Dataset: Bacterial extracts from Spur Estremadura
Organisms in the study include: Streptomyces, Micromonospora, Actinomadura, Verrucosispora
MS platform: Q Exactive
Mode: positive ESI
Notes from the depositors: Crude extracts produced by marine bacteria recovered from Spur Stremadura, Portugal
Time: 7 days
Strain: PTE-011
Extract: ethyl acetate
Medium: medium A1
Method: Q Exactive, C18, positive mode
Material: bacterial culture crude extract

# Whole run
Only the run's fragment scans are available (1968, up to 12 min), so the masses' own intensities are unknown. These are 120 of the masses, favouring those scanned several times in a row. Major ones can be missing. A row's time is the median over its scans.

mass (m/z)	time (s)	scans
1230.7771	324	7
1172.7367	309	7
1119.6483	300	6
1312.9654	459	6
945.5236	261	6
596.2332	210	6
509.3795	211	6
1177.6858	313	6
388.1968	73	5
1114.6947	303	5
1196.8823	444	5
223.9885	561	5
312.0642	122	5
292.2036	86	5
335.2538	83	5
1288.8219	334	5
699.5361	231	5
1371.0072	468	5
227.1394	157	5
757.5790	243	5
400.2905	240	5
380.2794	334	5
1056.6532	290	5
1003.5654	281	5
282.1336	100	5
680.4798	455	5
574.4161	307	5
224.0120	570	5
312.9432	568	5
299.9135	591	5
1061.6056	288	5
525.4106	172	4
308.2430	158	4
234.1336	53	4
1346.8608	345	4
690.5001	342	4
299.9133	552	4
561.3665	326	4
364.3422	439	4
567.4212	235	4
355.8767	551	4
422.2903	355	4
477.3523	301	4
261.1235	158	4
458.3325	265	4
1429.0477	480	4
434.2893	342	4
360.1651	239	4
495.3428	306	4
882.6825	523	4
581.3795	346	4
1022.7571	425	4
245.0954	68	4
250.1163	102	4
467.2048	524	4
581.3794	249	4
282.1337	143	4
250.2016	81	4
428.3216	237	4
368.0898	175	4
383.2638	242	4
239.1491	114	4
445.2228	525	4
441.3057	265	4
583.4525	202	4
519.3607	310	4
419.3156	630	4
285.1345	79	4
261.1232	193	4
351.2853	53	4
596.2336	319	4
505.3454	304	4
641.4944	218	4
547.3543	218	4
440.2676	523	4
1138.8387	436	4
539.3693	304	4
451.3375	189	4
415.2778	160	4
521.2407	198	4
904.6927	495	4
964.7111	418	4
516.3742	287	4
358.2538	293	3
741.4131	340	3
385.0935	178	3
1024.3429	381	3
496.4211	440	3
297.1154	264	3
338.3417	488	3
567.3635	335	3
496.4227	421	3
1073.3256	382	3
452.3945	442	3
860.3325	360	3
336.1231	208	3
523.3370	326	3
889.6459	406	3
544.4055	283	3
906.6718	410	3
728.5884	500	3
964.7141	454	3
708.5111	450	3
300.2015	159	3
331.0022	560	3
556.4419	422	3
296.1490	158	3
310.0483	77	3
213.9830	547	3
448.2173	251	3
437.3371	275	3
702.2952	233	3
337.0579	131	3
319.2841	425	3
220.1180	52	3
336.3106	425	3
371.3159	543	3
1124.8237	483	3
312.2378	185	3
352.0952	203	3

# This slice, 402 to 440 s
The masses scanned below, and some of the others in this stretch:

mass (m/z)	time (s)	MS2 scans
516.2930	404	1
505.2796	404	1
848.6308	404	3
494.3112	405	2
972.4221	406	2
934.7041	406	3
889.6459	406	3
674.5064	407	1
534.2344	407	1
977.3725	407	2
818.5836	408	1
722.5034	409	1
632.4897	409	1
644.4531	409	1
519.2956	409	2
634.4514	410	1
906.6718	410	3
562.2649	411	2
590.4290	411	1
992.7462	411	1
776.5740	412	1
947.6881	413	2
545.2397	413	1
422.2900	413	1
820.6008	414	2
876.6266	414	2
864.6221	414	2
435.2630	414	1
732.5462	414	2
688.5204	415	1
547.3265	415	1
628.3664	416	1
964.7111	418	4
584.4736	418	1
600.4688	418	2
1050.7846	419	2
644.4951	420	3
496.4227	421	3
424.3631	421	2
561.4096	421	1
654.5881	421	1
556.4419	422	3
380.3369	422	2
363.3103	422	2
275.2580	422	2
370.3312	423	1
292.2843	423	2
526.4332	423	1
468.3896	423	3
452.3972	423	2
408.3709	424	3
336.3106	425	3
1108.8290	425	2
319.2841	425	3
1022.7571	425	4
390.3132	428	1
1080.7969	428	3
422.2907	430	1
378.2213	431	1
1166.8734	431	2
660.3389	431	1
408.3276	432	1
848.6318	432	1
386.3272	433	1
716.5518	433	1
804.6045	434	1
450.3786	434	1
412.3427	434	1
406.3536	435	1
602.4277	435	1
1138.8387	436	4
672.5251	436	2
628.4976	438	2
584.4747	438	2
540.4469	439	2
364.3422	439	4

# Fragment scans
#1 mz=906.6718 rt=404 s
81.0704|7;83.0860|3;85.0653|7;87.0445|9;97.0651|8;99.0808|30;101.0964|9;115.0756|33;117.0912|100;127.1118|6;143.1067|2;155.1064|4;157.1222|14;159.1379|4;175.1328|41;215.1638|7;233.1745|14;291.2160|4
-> C45H96NO16+; most likely C45H92O16 as [M+NH4]+. No structure assigned. Likely class: Organooxygen compounds.
Fragment ions:
m/z 233.1745 C12H25O4+
m/z 215.1638 C12H23O3+
m/z 175.1328 C9H19O3+
m/z 159.1379 C9H19O2+
m/z 157.1222 C9H17O2+
m/z 155.1064 C9H15O2+
m/z 127.1118 C8H15O+
m/z 117.0912 C6H13O2+
m/z 115.0756 C6H11O2+
m/z 101.0964 C6H13O+
m/z 99.0808 C6H11O+
m/z 97.0651 C6H9O+
m/z 87.0445 C4H7O2+
m/z 85.0653 C5H9O+
m/z 81.0704 C6H9+
Candidates for C45H92O16 [M+NH4]+, with the chance of each:
CC(O)COC(C)COC(C)COC(C)COC(C)COC(C)COC(C)COC(C)COC(C)COC(C)COC(C)COC(C)COC(C)COC(C)COC(C)CO 47%
OCCCOCCCOCCCOCCCOCCCOCCCOCCCOCCCOCCCOCCCOCCCOCCCOCCCOCCCOCCCO (in silico) 3%
none of these 50%

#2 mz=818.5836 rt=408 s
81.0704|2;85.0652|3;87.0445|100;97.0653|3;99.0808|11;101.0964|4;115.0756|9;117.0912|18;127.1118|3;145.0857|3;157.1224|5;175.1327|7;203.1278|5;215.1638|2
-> Tentative composition C40H84NO15+. This spectrum alone may not be enough to confirm it.
Fragment ions:
m/z 203.1278 C10H19O4+
m/z 175.1327 C9H19O3+
m/z 157.1224 C9H17O2+
m/z 117.0912 C6H13O2+
m/z 115.0756 C6H11O2+
m/z 99.0808 C6H11O+
m/z 87.0445 C4H7O2+
Candidates for C40H80O15 [M+NH4]+, with the chance of each:
CCCCCCCCCCCCCC(=O)OCCOCCOCCOCCOCCOCCOCCOCCOCCOCCOCCOCCOCCO 41%
none of these 59%

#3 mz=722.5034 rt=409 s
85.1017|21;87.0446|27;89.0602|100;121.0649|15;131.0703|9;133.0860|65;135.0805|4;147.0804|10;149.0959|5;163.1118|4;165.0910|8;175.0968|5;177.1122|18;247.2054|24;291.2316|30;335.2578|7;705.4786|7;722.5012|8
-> Tentatively CCCCCCCCCc1ccc(OCCOCCOCCOCCOCCOCCOCCOCCOCCOCCOCCO)cc1 or a related isomer (C37H68O12, [M+NH4]+). Likely class: Phenol ethers.
Fragment ions:
m/z 722.5012 C37H72NO12+ precursor
m/z 705.4786 C37H69O12+
m/z 335.2578 C21H35O3+
m/z 291.2316 C19H31O2+
m/z 247.2054 C17H27O+
m/z 177.1122 C8H17O4+
m/z 175.0968 C8H15O4+
m/z 165.0910 C10H13O2+
m/z 163.1118 C11H15O+
m/z 149.0959 C10H13O+
m/z 147.0804 C10H11O+
m/z 133.0860 C6H13O3+
m/z 131.0703 C6H11O3+
m/z 121.0649 C8H9O+
m/z 89.0602 C4H9O2+
m/z 87.0446 C4H7O2+
m/z 85.1017 C6H13+
Candidates for C37H68O12 [M+NH4]+, with the chance of each:
CCCCCCCCCc1ccc(OCCOCCOCCOCCOCCOCCOCCOCCOCCOCCOCCO)cc1 37%
CCCCCCC(C)(C)c1ccc(OCCOCCOCCOCCOCCOCCOCCOCCOCCOCCOCCO)cc1 11%
CCC(C)CCC(CC)c1ccc(OCCOCCOCCOCCOCCOCCOCCOCCOCCOCCOCCO)cc1 6%
none of these 46%

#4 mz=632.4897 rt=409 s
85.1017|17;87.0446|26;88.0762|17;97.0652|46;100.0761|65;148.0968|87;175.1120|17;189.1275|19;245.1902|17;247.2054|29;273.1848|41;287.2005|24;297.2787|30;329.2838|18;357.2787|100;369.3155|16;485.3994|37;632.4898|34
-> Tentative composition C38H66NO6+.
Fragment ions:
m/z 632.4898 C38H66NO6+ precursor
m/z 485.3994 C32H53O3+
m/z 369.3155 C26H41O+
m/z 357.2787 C24H37O2+
m/z 329.2838 C23H37O+
m/z 297.2787 C19H37O2+
m/z 287.2005 C19H27O2+
m/z 273.1848 C18H25O2+
m/z 247.2054 C17H27O+
m/z 245.1902 C17H25O+
m/z 189.1275 C13H17O+
m/z 175.1120 C12H15O+
m/z 148.0968 C6H14NO3+
m/z 100.0761 C5H10NO+
m/z 97.0652 C6H9O+
m/z 88.0762 C4H10NO+
m/z 87.0446 C4H7O2+
m/z 85.1017 C6H13+

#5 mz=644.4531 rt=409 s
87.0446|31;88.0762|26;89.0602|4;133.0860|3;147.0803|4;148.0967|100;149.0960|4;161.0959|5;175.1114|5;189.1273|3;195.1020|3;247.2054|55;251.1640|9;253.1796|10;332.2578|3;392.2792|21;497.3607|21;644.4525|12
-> Fragments with one fitting formula: 148.0967 C6H14NO3+, 88.0762 C4H10NO+, 87.0446 C4H7O2+.

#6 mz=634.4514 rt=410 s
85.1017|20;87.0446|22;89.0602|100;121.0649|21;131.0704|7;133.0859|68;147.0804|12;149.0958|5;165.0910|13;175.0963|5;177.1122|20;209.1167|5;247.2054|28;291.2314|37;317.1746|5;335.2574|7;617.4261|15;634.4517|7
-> Putatively Nonoxynol-9 (C33H60O10, [M+NH4]+): CCCCCCCCCc1ccc(OCCOCCOCCOCCOCCOCCOCCOCCOCCO)cc1. Belongs to Phenol ethers.
Fragment ions:
m/z 634.4517 C33H64NO10+ precursor
m/z 617.4261 C33H61O10+
m/z 291.2314 C19H31O2+ (piece *CCOCCOc1ccc(CCCCCCCCC)cc1)
m/z 247.2054 C17H27O+ (piece *CCOc1ccc(CCCCCCCCC)cc1)
m/z 209.1167 C12H17O3+
m/z 177.1122 C8H17O4+ (piece *CCOCCOCCOCCO)
m/z 175.0963 C8H15O4+
m/z 165.0910 C10H13O2+
m/z 149.0958 C10H13O+
m/z 147.0804 C10H11O+
m/z 133.0859 C6H13O3+ (piece *CCOCCOCCO)
m/z 131.0704 C6H11O3+
m/z 121.0649 C8H9O+
m/z 89.0602 C4H9O2+ (piece *CCOCCO)
m/z 87.0446 C4H7O2+
m/z 85.1017 C6H13+ (piece *CCCCCC)

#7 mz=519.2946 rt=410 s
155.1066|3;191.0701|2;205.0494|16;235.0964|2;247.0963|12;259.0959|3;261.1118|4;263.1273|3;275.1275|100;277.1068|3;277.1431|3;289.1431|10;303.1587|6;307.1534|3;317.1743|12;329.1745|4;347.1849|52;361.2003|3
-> C29H43O8+; most likely C29H42O8 as [M+H]+. No structure assigned.
Fragment ions:
m/z 347.1849 C20H27O5+
m/z 317.1743 C19H25O4+
m/z 303.1587 C18H23O4+
m/z 289.1431 C17H21O4+
m/z 275.1275 C16H19O4+
m/z 261.1118 C15H17O4+
m/z 247.0963 C14H15O4+
m/z 205.0494 C11H9O4+

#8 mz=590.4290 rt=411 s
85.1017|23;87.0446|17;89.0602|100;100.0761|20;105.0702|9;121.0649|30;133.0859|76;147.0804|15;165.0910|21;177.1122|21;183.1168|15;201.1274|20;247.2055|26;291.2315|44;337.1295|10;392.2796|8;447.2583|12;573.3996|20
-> Composition C31H60NO9+; not identified further. Likely class: Phenol ethers.
Fragment ions:
m/z 573.3996 C31H57O9+
m/z 447.2583 C22H39O9+
m/z 291.2315 C19H31O2+
m/z 247.2055 C17H27O+
m/z 201.1274 C14H17O+
m/z 183.1168 C14H15+
m/z 165.0910 C10H13O2+
m/z 147.0804 C10H11O+
m/z 121.0649 C8H9O+
m/z 105.0702 C8H9+
m/z 87.0446 C4H7O2+
m/z 85.1017 C6H13+

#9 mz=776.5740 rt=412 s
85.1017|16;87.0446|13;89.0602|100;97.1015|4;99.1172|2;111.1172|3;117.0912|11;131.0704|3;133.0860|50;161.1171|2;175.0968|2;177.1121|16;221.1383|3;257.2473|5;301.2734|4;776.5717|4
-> C38H82NO14+; most likely C38H78O14 as [M+NH4]+. No structure assigned. Likely class: Organooxygen compounds.
Fragment ions:
m/z 776.5717 C38H82NO14+ precursor
m/z 257.2473 C16H33O2+
m/z 177.1121 C8H17O4+
m/z 133.0860 C6H13O3+
m/z 117.0912 C6H13O2+
m/z 97.1015 C7H13+
m/z 89.0602 C4H9O2+
m/z 87.0446 C4H7O2+
m/z 85.1017 C6H13+

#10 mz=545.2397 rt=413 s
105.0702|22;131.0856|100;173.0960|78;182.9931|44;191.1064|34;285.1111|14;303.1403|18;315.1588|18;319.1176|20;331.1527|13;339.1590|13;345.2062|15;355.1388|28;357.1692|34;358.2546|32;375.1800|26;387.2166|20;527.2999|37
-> Tentative composition C30H41O5S2+. Another ion of the same compound would help confirm this.
Fragment ions:
m/z 375.1800 C25H27OS+
m/z 357.1692 C21H25O5+
m/z 345.2062 C21H29O4+
m/z 339.1590 C21H23O4+
m/z 331.1527 C23H23S+
m/z 315.1588 C19H23O4+
m/z 191.1064 C12H15O2+
m/z 182.9931 C8H7OS2+
m/z 173.0960 C12H13O+
m/z 131.0856 C10H11+
m/z 105.0702 C8H9+

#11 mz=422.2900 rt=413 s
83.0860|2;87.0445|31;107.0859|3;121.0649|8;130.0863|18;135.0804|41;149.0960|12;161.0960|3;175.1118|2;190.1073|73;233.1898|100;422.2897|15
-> Tentative composition C24H40NO5+.
Fragment ions:
m/z 422.2897 C24H40NO5+ precursor
m/z 233.1898 C16H25O+
m/z 190.1073 C8H16NO4+
m/z 149.0960 C10H13O+
m/z 135.0804 C9H11O+
m/z 130.0863 C6H12NO2+
m/z 121.0649 C8H9O+
m/z 87.0445 C4H7O2+

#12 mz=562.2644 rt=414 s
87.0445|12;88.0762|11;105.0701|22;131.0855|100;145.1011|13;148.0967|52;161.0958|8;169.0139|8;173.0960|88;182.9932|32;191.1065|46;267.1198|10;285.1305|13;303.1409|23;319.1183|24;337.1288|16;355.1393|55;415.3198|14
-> Tentative composition C30H44NO5S2+.
Fragment ions:
m/z 355.1393 C18H27O3S2+
m/z 337.1288 C18H25O2S2+
m/z 319.1183 C18H23OS2+
m/z 303.1409 C18H23O2S+
m/z 285.1305 C18H21OS+
m/z 267.1198 C18H19S+
m/z 191.1065 C12H15O2+
m/z 182.9932 C8H7OS2+
m/z 173.0960 C12H13O+
m/z 161.0958 C11H13O+
m/z 145.1011 C11H13+
m/z 131.0855 C10H11+
m/z 105.0701 C8H9+
m/z 87.0445 C4H7O2+

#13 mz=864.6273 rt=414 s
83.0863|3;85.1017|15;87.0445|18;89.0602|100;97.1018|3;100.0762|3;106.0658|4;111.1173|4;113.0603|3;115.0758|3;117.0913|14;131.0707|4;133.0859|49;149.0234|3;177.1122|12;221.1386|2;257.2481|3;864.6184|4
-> C42H90NO16+; most likely C42H86O16 as [M+NH4]+. No structure assigned. Likely class: Organooxygen compounds.
Fragment ions:
m/z 864.6184 C42H90NO16+ precursor
m/z 177.1122 C8H17O4+
m/z 133.0859 C6H13O3+
m/z 117.0913 C6H13O2+
m/z 111.1173 C8H15+
m/z 89.0602 C4H9O2+
m/z 87.0445 C4H7O2+
m/z 85.1017 C6H13+

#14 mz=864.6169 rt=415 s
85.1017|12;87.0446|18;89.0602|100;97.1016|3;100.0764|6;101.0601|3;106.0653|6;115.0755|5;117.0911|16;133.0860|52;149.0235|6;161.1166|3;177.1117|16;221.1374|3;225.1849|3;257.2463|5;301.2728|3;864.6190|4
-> Fragments with one fitting formula: 133.0860 C6H13O3+, 117.0911 C6H13O2+, 106.0653 C7H8N+, 100.0764 C5H10NO+, 89.0602 C4H9O2+, 87.0446 C4H7O2+, 85.1017 C6H13+. Often a marker: 133.0860 (polyethylene glycol unit), 89.0602 (polyethylene glycol unit); isomers are possible.

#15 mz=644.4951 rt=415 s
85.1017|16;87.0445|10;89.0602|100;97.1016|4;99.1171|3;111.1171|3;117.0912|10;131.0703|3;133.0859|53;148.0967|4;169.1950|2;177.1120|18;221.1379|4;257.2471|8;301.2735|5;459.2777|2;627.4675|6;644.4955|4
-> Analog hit: Polidocanol | CCCCCCCCCCCCOCCOCCOCCOCCOCCOCCOCCOCCOCCO | [M+NH4]+ | delta +44.0262 | +C2H4O. Formula C32H66O11, [M+NH4]+. The link is tentative.
Fragment ions:
m/z 644.4955 C32H70NO11+ precursor
m/z 627.4675 C32H67O11+
m/z 301.2735 C18H37O3+
m/z 257.2471 C16H33O2+
m/z 221.1379 C10H21O5+
m/z 177.1120 C8H17O4+
m/z 169.1950 C12H25+
m/z 133.0859 C6H13O3+
m/z 131.0703 C6H11O3+
m/z 117.0912 C6H13O2+
m/z 111.1171 C8H15+
m/z 99.1171 C7H15+
m/z 97.1016 C7H13+
m/z 89.0602 C4H9O2+
m/z 87.0445 C4H7O2+
m/z 85.1017 C6H13+

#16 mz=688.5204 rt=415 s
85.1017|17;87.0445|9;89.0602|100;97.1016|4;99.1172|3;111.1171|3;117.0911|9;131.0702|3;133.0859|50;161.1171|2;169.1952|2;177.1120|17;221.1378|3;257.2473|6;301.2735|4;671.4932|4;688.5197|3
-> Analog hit: Polidocanol | CCCCCCCCCCCCOCCOCCOCCOCCOCCOCCOCCOCCOCCO | [M+NH4]+ | delta +88.0524 | +C4H8O2. Likely C34H70O12, observed as [M+NH4]+. The link is tentative.
Fragment ions:
m/z 688.5197 C34H74NO12+ precursor
m/z 671.4932 C34H71O12+
m/z 301.2735 C18H37O3+
m/z 257.2473 C16H33O2+
m/z 177.1120 C8H17O4+
m/z 169.1952 C12H25+
m/z 161.1171 C8H17O3+
m/z 133.0859 C6H13O3+
m/z 131.0702 C6H11O3+
m/z 117.0911 C6H13O2+
m/z 111.1171 C8H15+
m/z 99.1172 C7H15+
m/z 97.1016 C7H13+
m/z 89.0602 C4H9O2+
m/z 87.0445 C4H7O2+
m/z 85.1017 C6H13+

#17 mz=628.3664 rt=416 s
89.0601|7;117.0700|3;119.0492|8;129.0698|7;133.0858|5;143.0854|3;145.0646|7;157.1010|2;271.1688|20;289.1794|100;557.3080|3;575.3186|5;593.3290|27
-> Tentative formulas, best first: C30H55NNaO11+ 0.12. Mass differences fit H2O + NH3 to 593.3290. Fragments with one fitting formula: 129.0698 C10H9+, 89.0601 C4H9O2+.

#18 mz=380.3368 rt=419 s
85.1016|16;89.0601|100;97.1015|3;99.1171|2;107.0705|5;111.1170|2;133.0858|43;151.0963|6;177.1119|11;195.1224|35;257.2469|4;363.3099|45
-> [M+NH4]+ of C20H42O5; probably 3,6,9,12-Tetraoxatetracosan-1-ol, CCCCCCCCCCCCOCCOCCOCCOCCO or a near isomer. Likely class: Organooxygen compounds.
Fragment ions:
m/z 363.3099 C20H43O5+
m/z 195.1224 C8H19O5+
m/z 151.0963 C6H15O4+
m/z 107.0705 C4H11O3+
m/z 85.1016 C6H13+

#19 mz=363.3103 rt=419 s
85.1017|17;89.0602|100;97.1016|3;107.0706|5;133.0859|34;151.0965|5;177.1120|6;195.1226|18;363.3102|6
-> Appears at about the same time as scan 18, and together they fit one molecule, C20H42O5, as [M+NH4]+ there and [M+H]+ here. So this ion is probably C20H43O5+.
Fragment ions:
m/z 363.3102 C20H43O5+ precursor
m/z 195.1226 C8H19O5+
m/z 151.0965 C6H15O4+
m/z 107.0706 C4H11O3+
m/z 85.1017 C6H13+

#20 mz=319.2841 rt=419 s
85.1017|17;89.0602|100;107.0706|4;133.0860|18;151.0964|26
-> Putatively Triethylene Glycol Monododecyl Ether (C18H38O4, [M+H]+): CCCCCCCCCCCCOCCOCCOCCO Chain isomers are possible.
Fragment ions:
m/z 151.0964 C6H15O4+
m/z 107.0706 C4H11O3+
m/z 85.1017 C6H13+

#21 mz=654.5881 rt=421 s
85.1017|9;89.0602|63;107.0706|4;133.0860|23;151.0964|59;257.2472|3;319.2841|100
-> Elutes with scan 20, and together they fit one molecule, C18H38O4, as [M+H]+ there and [2M+NH4]+ here. Tentatively Triethylene Glycol Monododecyl Ether, CCCCCCCCCCCCOCCOCCOCCO or a related isomer (C18H38O4, [2M+NH4]+). Another ion of the same compound would help confirm this.
Fragment ions:
m/z 319.2841 C18H39O4+
m/z 151.0964 C6H15O4+
m/z 85.1017 C6H13+

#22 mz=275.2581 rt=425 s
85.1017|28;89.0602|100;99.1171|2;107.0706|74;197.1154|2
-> Composition C16H35O3+; not identified further. Likely class: Organooxygen compounds.
Fragment ions:
m/z 107.0706 C4H11O3+
m/z 85.1017 C6H13+

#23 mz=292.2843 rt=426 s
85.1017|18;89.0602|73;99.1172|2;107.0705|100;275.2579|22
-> Tentatively 2-(2-dodecoxyethoxy)ethanol, CCCCCCCCCCCCOCCOCCO or a related isomer (C16H34O3, [M+NH4]+). Likely class: Organooxygen compounds.
Fragment ions:
m/z 275.2579 C16H35O3+
m/z 107.0705 C4H11O3+
m/z 85.1017 C6H13+

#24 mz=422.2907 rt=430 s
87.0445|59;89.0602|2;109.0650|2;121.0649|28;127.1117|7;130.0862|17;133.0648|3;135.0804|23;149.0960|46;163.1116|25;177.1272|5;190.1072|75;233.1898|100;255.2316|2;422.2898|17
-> Tentative composition C24H40NO5+.
Fragment ions:
m/z 422.2898 C24H40NO5+ precursor
m/z 233.1898 C16H25O+
m/z 190.1072 C8H16NO4+
m/z 177.1272 C12H17O+
m/z 163.1116 C11H15O+
m/z 149.0960 C10H13O+
m/z 135.0804 C9H11O+
m/z 130.0862 C6H12NO2+
m/z 127.1117 C8H15O+
m/z 121.0649 C8H9O+
m/z 87.0445 C4H7O2+

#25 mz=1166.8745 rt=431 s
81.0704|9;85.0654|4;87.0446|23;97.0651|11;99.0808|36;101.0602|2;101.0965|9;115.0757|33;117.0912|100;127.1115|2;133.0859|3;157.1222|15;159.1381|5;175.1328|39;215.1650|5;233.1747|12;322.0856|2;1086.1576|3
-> Fragments with one fitting formula: 117.0912 C6H13O2+, 115.0757 C6H11O2+, 101.0965 C6H13O+, 99.0808 C6H11O+, 97.0651 C6H9O+, 87.0446 C4H7O2+, 81.0704 C6H9+.

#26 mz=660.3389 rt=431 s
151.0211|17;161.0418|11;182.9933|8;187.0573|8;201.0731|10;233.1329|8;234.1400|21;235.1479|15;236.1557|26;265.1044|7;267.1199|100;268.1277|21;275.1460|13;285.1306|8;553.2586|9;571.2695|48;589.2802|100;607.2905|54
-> Unassigned.

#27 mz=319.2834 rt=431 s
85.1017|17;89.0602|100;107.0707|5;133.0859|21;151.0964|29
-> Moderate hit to Triethylene Glycol Monododecyl Ether, CCCCCCCCCCCCOCCOCCOCCO; C18H38O4 as [M+H]+. The formula is firmer than the structure. Branching and double-bond position are not determined by this spectrum.
Fragment ions:
m/z 151.0964 C6H15O4+
m/z 107.0707 C4H11O3+
m/z 85.1017 C6H13+

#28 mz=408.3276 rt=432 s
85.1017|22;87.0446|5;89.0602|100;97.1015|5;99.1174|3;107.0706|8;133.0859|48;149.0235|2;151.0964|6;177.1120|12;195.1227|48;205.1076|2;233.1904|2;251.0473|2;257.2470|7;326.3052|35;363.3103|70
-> Fragments with one fitting formula: 133.0859 C6H13O3+, 107.0706 C4H11O3+, 89.0602 C4H9O2+, 85.1017 C6H13+. Often a marker: 133.0859 (polyethylene glycol unit), 89.0602 (polyethylene glycol unit); isomers are possible.

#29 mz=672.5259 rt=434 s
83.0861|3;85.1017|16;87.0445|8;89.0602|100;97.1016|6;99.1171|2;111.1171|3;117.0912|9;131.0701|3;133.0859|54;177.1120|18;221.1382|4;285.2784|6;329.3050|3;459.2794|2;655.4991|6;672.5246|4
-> C34H74NO11+; most likely C34H70O11 as [M+NH4]+. No structure assigned. Likely class: Organooxygen compounds.
Fragment ions:
m/z 672.5246 C34H74NO11+ precursor
m/z 655.4991 C34H71O11+
m/z 285.2784 C18H37O2+
m/z 177.1120 C8H17O4+
m/z 133.0859 C6H13O3+
m/z 117.0912 C6H13O2+
m/z 97.1016 C7H13+
m/z 89.0602 C4H9O2+
m/z 87.0445 C4H7O2+
m/z 85.1017 C6H13+
Candidates for C34H70O11 [M+NH4]+, with the chance of each:
CCCCCCCCCCCCCCOCCOCCOCCOCCOCCOCCOCCOCCOCCOCCO 50%
none of these 50%

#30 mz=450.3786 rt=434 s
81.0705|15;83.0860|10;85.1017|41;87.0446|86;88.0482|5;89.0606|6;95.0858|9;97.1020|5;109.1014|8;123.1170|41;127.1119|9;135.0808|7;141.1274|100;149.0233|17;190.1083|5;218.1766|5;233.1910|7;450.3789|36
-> Tentative composition C24H52NO6+. Another ion of the same compound would help confirm this.
Fragment ions:
m/z 450.3789 C24H52NO6+ precursor
m/z 233.1910 C16H25O+
m/z 218.1766 C11H24NO3+
m/z 190.1083 C8H16NO4+
m/z 141.1274 C9H17O+
m/z 135.0808 C9H11O+
m/z 127.1119 C8H15O+
m/z 123.1170 C9H15+
m/z 109.1014 C8H13+
m/z 97.1020 C7H13+
m/z 95.0858 C7H11+
m/z 87.0446 C4H7O2+
m/z 85.1017 C6H13+
m/z 83.0860 C6H11+
m/z 81.0705 C6H9+

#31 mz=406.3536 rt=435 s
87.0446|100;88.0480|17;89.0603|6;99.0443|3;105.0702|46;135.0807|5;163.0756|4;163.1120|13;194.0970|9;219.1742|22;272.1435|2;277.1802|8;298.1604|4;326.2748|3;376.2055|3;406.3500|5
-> Tentative formulas, best first: C22H48NO5+ 0.64. The first would be C22H44O5 as [M+NH4]+. If C22H48NO5+: assigned product ions: 219.1742 C15H23O+, 163.1120 C11H15O+, 135.0807 C9H11O+, 105.0702 C8H9+, 87.0446 C4H7O2+.

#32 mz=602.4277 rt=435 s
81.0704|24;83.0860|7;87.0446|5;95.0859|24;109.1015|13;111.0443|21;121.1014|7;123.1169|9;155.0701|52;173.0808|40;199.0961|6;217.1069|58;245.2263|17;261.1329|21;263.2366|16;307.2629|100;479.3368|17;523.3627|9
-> C32H60NO9+; most likely C32H56O9 as [M+NH4]+. No structure assigned.
Fragment ions:
m/z 523.3627 C30H51O7+
m/z 307.2629 C20H35O2+
m/z 263.2366 C18H31O+
m/z 261.1329 C12H21O6+
m/z 245.2263 C18H29+
m/z 217.1069 C10H17O5+
m/z 199.0961 C10H15O4+
m/z 173.0808 C8H13O4+
m/z 155.0701 C8H11O3+
m/z 123.1169 C9H15+
m/z 121.1014 C9H13+
m/z 111.0443 C6H7O2+
m/z 109.1015 C8H13+
m/z 95.0859 C7H11+
m/z 87.0446 C4H7O2+
m/z 83.0860 C6H11+
m/z 81.0704 C6H9+

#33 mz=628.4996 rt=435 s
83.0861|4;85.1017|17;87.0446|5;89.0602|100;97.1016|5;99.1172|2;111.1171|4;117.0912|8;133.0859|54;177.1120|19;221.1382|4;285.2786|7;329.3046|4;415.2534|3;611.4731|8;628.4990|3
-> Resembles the [M+NH4]+ spectrum of Polidocanol (CCCCCCCCCCCCOCCOCCOCCOCCOCCOCCOCCOCCOCCO, m/z 600.4681); the precursor differs by +C2H4. That gives C32H66O10 ([M+NH4]+). Suggests C2H4 more (chain two carbons longer, or two methyls).
Fragment ions:
m/z 628.4990 C32H70NO10+ precursor
m/z 611.4731 C32H67O10+
m/z 415.2534 C18H39O10+
m/z 329.3046 C20H41O3+
m/z 285.2786 C18H37O2+
m/z 221.1382 C10H21O5+
m/z 177.1120 C8H17O4+
m/z 133.0859 C6H13O3+
m/z 117.0912 C6H13O2+
m/z 111.1171 C8H15+
m/z 99.1172 C7H15+
m/z 97.1016 C7H13+
m/z 89.0602 C4H9O2+
m/z 87.0446 C4H7O2+
m/z 85.1017 C6H13+
m/z 83.0861 C6H11+

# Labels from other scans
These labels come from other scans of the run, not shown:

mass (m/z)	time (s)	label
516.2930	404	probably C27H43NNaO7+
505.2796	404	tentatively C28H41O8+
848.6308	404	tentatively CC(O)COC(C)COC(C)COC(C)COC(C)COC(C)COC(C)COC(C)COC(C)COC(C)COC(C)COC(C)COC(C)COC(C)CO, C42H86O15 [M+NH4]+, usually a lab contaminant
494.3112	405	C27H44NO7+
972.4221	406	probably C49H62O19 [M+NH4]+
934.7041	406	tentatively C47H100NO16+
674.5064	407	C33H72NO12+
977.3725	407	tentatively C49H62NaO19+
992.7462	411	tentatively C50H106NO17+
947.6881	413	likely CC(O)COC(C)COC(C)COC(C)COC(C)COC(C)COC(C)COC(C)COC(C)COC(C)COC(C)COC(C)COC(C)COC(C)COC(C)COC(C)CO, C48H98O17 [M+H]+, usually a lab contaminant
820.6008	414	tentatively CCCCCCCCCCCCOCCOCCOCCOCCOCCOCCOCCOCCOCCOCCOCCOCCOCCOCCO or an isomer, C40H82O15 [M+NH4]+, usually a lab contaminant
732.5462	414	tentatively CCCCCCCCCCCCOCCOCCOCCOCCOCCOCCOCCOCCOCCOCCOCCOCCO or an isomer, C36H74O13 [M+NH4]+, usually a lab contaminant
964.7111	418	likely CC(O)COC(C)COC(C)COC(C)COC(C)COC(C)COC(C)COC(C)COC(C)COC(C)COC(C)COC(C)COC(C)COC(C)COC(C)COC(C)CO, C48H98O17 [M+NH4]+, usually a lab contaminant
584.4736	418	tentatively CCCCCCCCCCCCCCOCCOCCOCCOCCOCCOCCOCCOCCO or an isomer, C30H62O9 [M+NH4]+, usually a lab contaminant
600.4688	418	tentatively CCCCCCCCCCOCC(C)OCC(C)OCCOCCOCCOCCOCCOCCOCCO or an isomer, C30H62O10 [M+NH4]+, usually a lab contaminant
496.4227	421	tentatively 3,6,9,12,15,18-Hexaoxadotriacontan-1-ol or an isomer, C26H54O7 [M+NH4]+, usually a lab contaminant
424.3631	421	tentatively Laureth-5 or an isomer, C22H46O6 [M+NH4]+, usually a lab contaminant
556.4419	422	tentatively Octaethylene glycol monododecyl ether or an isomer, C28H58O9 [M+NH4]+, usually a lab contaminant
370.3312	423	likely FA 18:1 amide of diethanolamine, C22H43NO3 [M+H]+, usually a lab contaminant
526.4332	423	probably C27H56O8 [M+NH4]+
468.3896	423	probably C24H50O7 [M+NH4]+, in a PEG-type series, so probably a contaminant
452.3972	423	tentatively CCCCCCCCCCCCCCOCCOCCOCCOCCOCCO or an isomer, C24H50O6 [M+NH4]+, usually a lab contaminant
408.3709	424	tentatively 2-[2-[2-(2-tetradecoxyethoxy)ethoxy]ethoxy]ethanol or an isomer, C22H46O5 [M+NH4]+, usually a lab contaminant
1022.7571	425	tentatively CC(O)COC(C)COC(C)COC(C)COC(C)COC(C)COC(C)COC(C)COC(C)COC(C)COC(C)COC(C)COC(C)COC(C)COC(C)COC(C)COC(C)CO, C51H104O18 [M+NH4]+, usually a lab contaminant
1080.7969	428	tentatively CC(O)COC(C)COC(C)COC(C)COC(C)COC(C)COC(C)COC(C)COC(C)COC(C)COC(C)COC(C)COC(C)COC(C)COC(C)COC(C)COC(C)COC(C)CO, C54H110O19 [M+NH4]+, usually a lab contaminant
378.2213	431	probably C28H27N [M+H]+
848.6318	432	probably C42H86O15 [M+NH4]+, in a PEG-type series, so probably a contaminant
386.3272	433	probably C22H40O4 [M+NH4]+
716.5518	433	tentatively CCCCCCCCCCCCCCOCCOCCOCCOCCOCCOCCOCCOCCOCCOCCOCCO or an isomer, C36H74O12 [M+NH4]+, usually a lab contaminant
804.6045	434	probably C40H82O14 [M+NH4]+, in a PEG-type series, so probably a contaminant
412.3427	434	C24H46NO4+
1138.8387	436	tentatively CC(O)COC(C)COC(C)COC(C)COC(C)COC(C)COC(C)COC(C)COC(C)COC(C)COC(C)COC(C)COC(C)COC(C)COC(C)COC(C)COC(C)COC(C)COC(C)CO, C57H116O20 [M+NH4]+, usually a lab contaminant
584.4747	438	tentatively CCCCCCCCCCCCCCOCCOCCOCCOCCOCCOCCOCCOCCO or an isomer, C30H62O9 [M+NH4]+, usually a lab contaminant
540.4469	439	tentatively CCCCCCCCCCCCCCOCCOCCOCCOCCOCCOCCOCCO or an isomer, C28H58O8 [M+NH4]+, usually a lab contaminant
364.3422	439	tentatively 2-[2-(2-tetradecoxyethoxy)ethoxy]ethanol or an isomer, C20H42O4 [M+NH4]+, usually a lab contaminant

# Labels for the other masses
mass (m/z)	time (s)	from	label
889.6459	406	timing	probably [M+H]+ of the molecule that gives 906.6718 (C45H92O16)
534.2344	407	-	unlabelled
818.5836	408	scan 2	tentatively C40H84NO15+
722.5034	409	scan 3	tentatively CCCCCCCCCc1ccc(OCCOCCOCCOCCOCCOCCOCCOCCOCCOCCOCCO)cc1 or an isomer, C37H68O12 [M+NH4]+, usually a lab contaminant
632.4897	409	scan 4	tentatively C38H66NO6+
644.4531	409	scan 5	unlabelled
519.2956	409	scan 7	probably C29H42O8 [M+H]+
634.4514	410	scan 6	putatively Nonoxynol-9, C33H60O10 [M+NH4]+, usually a lab contaminant
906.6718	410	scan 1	probably C45H92O16 [M+NH4]+
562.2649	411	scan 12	tentatively C30H44NO5S2+
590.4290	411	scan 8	C31H60NO9+
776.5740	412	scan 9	probably C38H78O14 [M+NH4]+
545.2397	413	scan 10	tentatively C30H41O5S2+
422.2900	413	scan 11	tentatively C24H40NO5+
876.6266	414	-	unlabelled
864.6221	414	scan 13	probably C42H86O16 [M+NH4]+
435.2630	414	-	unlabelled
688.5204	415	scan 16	probably C34H70O12 [M+NH4]+
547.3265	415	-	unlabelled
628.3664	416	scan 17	unlabelled
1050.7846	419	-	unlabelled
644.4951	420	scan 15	probably C32H66O11 [M+NH4]+
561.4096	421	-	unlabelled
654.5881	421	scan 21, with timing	probably [2M+NH4]+ of the molecule that gives 319.2841 (putatively Triethylene Glycol Monododecyl Ether or an isomer), usually a lab contaminant
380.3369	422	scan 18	likely 3,6,9,12-Tetraoxatetracosan-1-ol or an isomer, C20H42O5 [M+NH4]+, usually a lab contaminant
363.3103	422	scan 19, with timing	probably [M+H]+ of the molecule that gives 380.3369 (likely 3,6,9,12-Tetraoxatetracosan-1-ol or an isomer), usually a lab contaminant
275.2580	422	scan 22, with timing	probably [M+H]+ of the molecule that gives 292.2843 (tentatively 2-(2-dodecoxyethoxy)ethanol or an isomer), usually a lab contaminant
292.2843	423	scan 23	tentatively 2-(2-dodecoxyethoxy)ethanol or an isomer, C16H34O3 [M+NH4]+, usually a lab contaminant
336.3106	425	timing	probably [M+NH4]+ of the molecule that gives 319.2841 (putatively Triethylene Glycol Monododecyl Ether or an isomer), usually a lab contaminant
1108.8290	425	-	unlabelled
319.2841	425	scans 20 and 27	putatively Triethylene Glycol Monododecyl Ether or an isomer, C18H38O4 [M+H]+, usually a lab contaminant
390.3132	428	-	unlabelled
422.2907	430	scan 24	tentatively C24H40NO5+
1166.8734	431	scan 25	unlabelled
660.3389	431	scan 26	unlabelled
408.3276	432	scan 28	unlabelled
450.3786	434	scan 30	tentatively C24H52NO6+
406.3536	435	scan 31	unlabelled
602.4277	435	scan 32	probably C32H56O9 [M+NH4]+
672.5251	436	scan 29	probably C34H70O11 [M+NH4]+, in a PEG-type series, so probably a contaminant
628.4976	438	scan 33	probably C32H66O10 [M+NH4]+, in a PEG-type series, so probably a contaminant

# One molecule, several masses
- At 410 s, 2 masses probably come from one molecule, C45H92O16: 906.6718 [M+NH4]+ and 889.6459 [M+H]+.
- At 422 s, 2 masses probably come from one molecule, likely 3,6,9,12-Tetraoxatetracosan-1-ol or an isomer (C20H42O5), usually a lab contaminant: 380.3369 [M+NH4]+ and 363.3103 [M+H]+.
- At 423 s, 2 masses probably come from one molecule, tentatively 2-(2-dodecoxyethoxy)ethanol or an isomer (C16H34O3), usually a lab contaminant: 292.2843 [M+NH4]+ and 275.2580 [M+H]+.
- At 425 s, 3 masses probably come from one molecule, putatively Triethylene Glycol Monododecyl Ether or an isomer (C18H38O4), usually a lab contaminant: 319.2841 [M+H]+, 336.3106 [M+NH4]+ and 654.5881 [2M+NH4]+.